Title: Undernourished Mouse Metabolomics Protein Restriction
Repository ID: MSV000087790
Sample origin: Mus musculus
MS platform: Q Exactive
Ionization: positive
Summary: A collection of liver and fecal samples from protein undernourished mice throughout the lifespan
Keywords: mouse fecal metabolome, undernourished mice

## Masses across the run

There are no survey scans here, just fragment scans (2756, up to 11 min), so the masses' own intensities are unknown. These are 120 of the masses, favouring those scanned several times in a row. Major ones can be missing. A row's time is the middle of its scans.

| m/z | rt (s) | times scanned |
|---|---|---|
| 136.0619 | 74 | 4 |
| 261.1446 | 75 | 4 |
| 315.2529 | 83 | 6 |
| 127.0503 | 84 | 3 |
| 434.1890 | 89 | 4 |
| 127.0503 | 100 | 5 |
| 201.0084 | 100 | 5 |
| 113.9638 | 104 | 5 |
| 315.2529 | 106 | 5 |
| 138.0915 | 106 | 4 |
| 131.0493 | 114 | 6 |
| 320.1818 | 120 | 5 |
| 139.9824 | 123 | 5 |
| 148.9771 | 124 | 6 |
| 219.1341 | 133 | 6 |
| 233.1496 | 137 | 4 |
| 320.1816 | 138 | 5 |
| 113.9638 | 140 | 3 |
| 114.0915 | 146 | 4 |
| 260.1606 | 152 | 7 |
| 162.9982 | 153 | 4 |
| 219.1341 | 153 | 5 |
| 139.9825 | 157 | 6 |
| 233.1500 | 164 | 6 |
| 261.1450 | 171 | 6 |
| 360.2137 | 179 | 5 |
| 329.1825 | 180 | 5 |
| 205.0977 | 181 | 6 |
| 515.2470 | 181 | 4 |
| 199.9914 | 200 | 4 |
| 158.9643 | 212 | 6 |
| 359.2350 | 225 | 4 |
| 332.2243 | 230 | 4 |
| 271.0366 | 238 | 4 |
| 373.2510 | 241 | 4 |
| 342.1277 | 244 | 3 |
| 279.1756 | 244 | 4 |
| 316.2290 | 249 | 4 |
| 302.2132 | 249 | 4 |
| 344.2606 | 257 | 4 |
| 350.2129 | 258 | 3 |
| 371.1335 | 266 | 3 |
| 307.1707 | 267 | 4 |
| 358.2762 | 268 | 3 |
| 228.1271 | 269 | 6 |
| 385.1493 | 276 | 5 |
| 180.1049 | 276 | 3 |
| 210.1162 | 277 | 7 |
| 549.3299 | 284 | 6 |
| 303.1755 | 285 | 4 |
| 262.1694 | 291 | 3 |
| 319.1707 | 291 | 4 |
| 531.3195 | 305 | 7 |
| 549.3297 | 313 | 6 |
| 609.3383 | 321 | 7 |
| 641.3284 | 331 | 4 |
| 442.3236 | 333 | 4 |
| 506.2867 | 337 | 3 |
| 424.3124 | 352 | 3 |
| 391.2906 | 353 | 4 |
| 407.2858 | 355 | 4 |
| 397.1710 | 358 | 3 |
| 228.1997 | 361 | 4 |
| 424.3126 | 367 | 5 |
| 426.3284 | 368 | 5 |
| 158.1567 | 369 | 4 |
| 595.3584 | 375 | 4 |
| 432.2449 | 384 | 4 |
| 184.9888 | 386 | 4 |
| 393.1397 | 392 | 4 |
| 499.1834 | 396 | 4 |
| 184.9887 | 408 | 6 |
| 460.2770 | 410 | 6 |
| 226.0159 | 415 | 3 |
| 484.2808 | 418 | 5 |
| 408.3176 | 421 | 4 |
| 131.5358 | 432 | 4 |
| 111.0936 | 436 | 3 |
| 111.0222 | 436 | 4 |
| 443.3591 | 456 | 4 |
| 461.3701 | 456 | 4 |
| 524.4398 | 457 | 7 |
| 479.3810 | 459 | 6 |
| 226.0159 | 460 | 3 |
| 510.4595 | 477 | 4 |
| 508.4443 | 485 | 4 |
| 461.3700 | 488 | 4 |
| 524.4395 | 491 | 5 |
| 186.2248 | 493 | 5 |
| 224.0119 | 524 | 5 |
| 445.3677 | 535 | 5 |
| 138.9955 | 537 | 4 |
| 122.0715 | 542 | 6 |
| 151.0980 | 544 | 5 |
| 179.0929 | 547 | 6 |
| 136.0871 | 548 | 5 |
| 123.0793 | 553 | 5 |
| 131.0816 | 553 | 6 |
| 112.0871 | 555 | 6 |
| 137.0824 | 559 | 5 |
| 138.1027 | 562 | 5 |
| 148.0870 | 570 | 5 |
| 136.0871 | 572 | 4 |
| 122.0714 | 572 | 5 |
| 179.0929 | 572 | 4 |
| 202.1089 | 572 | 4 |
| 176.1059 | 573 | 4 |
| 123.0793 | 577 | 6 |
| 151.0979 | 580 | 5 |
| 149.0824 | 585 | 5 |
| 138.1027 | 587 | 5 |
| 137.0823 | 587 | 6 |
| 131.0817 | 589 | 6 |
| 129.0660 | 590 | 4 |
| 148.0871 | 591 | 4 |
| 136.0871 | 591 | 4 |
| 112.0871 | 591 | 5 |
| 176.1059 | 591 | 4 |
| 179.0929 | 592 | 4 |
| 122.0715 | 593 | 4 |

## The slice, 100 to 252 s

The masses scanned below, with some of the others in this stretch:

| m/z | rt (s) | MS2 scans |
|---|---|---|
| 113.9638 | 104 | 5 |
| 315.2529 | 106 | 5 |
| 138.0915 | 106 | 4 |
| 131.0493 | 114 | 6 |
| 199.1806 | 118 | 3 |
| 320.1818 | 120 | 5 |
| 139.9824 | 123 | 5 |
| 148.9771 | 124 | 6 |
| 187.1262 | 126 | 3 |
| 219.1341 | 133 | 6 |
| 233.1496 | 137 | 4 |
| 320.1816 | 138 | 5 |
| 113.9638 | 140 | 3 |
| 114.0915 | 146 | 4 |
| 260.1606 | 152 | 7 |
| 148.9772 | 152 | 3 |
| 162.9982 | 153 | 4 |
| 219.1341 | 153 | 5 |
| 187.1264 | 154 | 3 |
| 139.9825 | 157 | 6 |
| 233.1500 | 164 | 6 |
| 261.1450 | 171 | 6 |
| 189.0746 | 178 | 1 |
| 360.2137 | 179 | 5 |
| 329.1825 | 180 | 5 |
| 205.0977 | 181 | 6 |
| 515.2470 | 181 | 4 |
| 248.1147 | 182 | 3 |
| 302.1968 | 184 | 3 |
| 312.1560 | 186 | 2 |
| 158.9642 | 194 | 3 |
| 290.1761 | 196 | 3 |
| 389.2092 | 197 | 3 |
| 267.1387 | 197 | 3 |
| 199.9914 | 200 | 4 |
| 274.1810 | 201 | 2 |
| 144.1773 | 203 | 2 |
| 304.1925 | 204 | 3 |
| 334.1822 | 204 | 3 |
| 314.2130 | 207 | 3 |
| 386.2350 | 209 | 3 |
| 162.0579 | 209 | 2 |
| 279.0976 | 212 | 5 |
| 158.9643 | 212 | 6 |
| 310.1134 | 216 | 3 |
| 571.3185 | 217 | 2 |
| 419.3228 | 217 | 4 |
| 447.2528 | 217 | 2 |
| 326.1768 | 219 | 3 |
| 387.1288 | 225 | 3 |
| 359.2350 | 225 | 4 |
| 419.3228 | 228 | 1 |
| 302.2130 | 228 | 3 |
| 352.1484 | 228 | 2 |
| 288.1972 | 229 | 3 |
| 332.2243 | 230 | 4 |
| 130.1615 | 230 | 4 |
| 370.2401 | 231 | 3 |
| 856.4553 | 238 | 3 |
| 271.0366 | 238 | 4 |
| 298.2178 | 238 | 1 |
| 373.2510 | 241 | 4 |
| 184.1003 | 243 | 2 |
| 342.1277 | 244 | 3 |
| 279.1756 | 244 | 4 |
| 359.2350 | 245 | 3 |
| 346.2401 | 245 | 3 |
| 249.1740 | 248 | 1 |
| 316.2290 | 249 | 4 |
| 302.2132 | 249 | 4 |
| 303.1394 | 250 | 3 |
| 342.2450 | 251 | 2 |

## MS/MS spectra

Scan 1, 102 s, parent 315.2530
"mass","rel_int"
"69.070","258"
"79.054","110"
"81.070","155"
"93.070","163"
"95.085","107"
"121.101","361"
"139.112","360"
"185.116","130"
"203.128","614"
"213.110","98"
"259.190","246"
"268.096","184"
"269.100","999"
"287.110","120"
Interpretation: Ion formula C18H35O4+; adduct and structure open. Class: Fatty Acyls.
Peak assignments: 69.070: C5H9+; 79.054: C6H7+; 81.070: C6H9+; 93.070: C7H9+; 95.085: C7H11+; 121.101: C9H13+; 139.112: C9H15O+; 203.128: C10H19O4+; 259.190: C14H27O4+ (C4H8 lost)

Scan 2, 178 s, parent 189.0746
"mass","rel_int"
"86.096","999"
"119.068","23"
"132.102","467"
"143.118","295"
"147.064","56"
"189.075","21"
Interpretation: No annotation.

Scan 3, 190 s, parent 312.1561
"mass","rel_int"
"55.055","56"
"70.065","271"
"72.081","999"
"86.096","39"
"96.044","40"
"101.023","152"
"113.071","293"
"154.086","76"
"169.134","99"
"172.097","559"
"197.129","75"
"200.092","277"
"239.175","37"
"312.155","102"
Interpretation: Likely formula C14H21N3O5 ([M+H]+, ion C14H22N3O5+).
Peak assignments: 55.055: C4H7+; 70.065: C4H8N+; 72.081: C4H10N+; 101.023: C4H5O3+; 113.071: C5H9N2O+; 154.086: C8H12NO2+; 169.134: C9H17N2O+; 172.097: C8H14NO3+; 197.129: C10H17N2O2+; 200.092: C9H14NO4+; 312.155: C14H22N3O5+ precursor

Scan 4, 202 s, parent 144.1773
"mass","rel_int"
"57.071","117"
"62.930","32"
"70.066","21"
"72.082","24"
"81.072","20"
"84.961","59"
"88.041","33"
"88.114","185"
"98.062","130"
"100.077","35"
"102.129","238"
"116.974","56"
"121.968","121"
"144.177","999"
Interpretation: Precursor loses C3H6 to 102.129, C4H8 to 88.114.

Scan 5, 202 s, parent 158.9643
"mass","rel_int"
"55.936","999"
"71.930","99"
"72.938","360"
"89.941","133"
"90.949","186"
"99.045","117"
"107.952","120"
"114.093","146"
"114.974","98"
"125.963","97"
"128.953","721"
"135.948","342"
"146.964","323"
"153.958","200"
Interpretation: Reads as salt cluster ion.

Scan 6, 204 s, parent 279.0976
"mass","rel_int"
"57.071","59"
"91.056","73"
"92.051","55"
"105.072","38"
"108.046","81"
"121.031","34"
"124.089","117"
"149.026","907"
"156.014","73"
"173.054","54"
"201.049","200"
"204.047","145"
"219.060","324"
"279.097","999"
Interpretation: Best ion formula, uncertain: C13H15N2O5+. The call may need more than this one scan.

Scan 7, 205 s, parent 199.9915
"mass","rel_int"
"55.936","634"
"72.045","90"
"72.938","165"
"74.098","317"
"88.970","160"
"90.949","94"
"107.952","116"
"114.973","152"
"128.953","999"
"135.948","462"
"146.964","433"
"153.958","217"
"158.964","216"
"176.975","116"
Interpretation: Reads as inorganic or metal-containing ion.

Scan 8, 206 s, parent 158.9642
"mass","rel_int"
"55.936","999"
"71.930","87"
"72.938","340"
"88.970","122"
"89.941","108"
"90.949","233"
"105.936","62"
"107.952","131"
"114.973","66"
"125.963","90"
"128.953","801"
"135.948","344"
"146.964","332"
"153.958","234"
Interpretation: Reads as salt cluster ion.

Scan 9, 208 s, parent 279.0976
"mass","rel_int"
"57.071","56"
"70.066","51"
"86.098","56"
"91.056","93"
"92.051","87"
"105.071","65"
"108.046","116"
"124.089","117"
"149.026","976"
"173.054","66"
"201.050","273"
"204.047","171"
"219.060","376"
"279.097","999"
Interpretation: Best ion formula, uncertain: C13H15N2O5+. The call may need more than this one scan.
Peak assignments: 201.050: C7H9N2O5+ (C6H6 lost); 279.097: C13H15N2O5+ precursor

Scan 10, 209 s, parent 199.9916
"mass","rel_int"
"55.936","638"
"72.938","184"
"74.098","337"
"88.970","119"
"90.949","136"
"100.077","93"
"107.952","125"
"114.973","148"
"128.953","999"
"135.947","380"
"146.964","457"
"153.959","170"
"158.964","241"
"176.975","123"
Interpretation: Reads as inorganic or metal-containing ion.

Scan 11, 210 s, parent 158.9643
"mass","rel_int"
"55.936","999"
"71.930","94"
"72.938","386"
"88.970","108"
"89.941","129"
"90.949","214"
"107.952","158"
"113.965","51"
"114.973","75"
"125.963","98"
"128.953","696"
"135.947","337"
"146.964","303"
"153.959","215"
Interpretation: Reads as salt cluster ion.

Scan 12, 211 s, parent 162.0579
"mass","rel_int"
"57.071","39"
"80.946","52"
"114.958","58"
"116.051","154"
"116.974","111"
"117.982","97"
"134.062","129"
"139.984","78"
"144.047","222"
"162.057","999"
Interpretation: Precursor loses H2O to 144.047, CO to 134.062, CH2O2 to 116.051.

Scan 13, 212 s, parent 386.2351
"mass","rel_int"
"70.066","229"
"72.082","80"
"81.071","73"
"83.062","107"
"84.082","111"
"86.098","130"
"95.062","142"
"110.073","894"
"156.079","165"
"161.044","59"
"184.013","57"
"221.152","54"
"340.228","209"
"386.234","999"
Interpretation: Precursor loses CH2O2 to 340.228. By mass alone: 161.044 C6H9O5+.

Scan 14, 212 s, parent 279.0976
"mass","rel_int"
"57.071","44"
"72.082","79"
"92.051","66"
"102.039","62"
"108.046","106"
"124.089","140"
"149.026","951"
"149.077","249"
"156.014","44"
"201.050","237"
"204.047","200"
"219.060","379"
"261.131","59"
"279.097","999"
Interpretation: Best ion formula, uncertain: C13H15N2O5+. The call may need more than this one scan.
Peak assignments: 201.050: C7H9N2O5+ (C6H6 lost); 279.097: C13H15N2O5+ precursor

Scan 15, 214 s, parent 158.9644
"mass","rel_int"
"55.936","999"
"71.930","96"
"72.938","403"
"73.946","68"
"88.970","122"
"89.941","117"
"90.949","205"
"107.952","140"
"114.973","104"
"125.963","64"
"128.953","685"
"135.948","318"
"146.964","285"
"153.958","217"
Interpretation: Reads as salt cluster ion.

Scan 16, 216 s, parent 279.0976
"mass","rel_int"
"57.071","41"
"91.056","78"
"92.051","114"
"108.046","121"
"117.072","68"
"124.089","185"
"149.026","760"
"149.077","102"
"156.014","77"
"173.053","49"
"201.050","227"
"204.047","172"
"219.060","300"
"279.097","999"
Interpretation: Best ion formula, uncertain: C13H15N2O5+. The call may need more than this one scan.
Peak assignments: 201.050: C7H9N2O5+ (C6H6 lost); 279.097: C13H15N2O5+ precursor

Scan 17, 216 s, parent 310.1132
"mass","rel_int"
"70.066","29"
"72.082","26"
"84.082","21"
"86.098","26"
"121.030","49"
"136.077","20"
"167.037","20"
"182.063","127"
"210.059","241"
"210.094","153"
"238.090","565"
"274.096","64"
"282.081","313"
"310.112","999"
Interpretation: Best ion formula, uncertain: C15H20NO4S+.
Peak assignments: 182.063: C9H12NOS+; 210.059: C10H12NO2S+; 210.094: C11H16NOS+; 238.090: C12H16NO2S+ (C3H4O2 lost); 310.112: C15H20NO4S+ precursor

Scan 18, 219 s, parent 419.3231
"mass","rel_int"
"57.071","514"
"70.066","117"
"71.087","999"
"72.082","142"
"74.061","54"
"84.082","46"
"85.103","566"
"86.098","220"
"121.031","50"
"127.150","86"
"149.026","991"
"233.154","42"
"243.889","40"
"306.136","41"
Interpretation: Best ion formula, uncertain: C20H43N4O5+. Another ion of the same compound would help confirm this.

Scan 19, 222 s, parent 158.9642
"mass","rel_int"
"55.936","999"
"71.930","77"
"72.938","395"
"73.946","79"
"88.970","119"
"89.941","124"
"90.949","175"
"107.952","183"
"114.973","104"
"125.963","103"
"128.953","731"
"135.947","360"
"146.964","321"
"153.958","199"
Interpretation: Reads as salt cluster ion.

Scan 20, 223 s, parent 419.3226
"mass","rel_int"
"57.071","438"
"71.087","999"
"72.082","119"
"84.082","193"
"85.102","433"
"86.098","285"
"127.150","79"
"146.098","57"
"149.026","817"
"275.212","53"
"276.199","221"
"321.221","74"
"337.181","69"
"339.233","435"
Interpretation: Best ion formula, uncertain: C20H43N4O5+. Another ion of the same compound would help confirm this.

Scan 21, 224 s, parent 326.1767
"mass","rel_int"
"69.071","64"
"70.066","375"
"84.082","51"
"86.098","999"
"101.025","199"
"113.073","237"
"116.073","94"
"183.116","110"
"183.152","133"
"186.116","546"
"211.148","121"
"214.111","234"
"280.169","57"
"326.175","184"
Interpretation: Best ion formula, uncertain: C20H24NO3+. A better scan would help confirm this.

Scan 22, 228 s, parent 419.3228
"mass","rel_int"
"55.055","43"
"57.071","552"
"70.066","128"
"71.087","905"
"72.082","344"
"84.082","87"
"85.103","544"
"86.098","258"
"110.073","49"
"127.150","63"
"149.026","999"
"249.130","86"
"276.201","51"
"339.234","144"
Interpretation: Best ion formula, uncertain: C20H43N4O5+. Another ion of the same compound would help confirm this.

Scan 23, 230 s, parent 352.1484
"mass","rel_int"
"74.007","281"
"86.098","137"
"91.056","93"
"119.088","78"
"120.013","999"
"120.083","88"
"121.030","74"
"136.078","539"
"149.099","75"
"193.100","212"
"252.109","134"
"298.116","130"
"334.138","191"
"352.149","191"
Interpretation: Precursor loses H2O to 334.138, 3 H2O to 298.116.

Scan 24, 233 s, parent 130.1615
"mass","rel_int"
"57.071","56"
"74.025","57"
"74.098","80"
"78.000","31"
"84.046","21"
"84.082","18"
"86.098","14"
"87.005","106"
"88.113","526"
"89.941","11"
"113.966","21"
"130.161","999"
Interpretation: Precursor loses C3H6 to 88.113, C4H8 to 74.098.

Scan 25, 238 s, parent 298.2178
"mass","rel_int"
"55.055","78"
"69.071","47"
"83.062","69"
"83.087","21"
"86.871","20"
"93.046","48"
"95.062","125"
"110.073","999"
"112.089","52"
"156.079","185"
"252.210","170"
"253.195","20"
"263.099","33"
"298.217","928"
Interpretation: Candidate ion formulas, none certain: C20H28NO+ 0.27.

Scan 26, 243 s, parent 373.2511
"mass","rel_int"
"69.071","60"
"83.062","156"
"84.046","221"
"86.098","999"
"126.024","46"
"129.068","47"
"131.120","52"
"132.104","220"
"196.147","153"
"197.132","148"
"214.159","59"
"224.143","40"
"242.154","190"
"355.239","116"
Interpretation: Best ion formula, uncertain: C22H33N2O3+.

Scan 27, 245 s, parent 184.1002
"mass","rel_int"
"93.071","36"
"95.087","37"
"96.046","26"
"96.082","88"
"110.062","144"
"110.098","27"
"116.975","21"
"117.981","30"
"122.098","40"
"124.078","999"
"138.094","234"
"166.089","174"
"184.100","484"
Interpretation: Precursor loses H2O to 166.089, CH2O2 to 138.094, C2H4O2 to 124.078.

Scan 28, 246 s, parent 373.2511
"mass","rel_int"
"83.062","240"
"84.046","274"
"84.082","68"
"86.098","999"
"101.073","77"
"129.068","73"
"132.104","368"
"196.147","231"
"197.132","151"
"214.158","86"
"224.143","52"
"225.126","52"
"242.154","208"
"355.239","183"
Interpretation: Best ion formula, uncertain: C22H33N2O3+.

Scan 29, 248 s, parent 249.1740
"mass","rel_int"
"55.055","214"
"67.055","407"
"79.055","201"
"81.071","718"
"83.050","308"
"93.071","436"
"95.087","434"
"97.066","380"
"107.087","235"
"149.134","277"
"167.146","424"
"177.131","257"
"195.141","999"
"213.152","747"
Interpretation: Precursor loses 2 H2O to 213.152, 3 H2O to 195.141.

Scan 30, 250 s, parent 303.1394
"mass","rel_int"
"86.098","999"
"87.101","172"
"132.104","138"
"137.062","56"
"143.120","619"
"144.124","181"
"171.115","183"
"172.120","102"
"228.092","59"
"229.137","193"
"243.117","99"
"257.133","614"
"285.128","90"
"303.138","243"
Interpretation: Precursor loses CH2O2 to 257.133. By mass alone: 172.120 C6H14N5O+.

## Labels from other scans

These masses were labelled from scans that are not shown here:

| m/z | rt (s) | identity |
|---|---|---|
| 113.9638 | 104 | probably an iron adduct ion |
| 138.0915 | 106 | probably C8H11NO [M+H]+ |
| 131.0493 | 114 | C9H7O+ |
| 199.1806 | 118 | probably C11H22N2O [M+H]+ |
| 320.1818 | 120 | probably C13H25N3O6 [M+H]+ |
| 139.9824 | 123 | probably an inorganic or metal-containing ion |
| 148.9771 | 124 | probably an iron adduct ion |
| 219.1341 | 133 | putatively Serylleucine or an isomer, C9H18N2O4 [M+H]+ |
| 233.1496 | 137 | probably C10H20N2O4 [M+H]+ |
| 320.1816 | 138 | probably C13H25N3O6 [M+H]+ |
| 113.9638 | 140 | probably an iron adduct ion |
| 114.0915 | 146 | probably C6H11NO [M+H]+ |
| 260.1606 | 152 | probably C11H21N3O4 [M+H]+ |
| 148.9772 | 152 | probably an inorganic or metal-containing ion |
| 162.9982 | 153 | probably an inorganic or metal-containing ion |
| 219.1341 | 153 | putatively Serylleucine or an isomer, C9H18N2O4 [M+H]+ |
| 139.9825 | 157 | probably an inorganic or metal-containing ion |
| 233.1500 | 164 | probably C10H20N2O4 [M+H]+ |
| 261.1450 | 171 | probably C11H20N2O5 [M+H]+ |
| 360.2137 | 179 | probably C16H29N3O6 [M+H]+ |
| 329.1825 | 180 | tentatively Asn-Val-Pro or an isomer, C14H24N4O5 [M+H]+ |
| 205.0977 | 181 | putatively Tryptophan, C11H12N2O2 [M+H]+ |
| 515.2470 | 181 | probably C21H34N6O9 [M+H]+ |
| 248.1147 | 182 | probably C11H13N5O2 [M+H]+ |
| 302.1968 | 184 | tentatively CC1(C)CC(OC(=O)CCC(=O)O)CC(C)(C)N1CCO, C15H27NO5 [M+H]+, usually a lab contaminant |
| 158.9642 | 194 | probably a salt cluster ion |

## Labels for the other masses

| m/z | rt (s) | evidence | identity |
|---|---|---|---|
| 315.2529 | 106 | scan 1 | C18H35O4+ |
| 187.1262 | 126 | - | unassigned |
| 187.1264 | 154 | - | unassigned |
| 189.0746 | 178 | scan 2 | unassigned |
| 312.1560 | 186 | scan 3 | probably C14H21N3O5 [M+H]+ |
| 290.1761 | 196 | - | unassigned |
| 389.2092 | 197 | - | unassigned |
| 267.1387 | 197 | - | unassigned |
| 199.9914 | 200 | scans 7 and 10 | probably an inorganic or metal-containing ion |
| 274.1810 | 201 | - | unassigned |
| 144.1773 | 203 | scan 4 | unassigned |
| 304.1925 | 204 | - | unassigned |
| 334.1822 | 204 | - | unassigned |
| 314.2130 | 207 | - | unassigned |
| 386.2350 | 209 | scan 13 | unassigned |
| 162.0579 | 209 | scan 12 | unassigned |
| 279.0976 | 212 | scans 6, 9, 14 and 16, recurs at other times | tentatively C13H15N2O5+ (perhaps background, or a peak's tail) |
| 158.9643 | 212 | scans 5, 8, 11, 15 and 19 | probably a salt cluster ion |
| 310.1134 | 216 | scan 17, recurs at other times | tentatively C15H20NO4S+ (perhaps background, or a peak's tail) |
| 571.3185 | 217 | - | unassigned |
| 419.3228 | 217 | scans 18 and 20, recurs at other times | tentatively C20H43N4O5+ (perhaps background, or a peak's tail) |
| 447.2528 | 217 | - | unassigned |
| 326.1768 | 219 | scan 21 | tentatively C20H24NO3+ |
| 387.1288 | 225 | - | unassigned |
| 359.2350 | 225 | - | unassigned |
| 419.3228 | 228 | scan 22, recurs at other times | tentatively C20H43N4O5+ (perhaps background, or a peak's tail) |
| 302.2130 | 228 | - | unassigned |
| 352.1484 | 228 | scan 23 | unassigned |
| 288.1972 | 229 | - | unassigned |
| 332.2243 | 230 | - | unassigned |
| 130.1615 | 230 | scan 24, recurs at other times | unassigned (perhaps background, or a peak's tail) |
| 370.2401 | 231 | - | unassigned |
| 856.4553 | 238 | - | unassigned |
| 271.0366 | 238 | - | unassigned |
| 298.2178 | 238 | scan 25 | unassigned |
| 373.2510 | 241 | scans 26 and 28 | tentatively C22H33N2O3+ |
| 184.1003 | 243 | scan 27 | unassigned |
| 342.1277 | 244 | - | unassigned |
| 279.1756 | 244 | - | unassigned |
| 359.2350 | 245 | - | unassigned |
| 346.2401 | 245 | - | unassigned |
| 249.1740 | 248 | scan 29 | unassigned |
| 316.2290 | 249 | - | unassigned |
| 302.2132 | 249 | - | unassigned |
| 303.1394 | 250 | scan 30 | unassigned |
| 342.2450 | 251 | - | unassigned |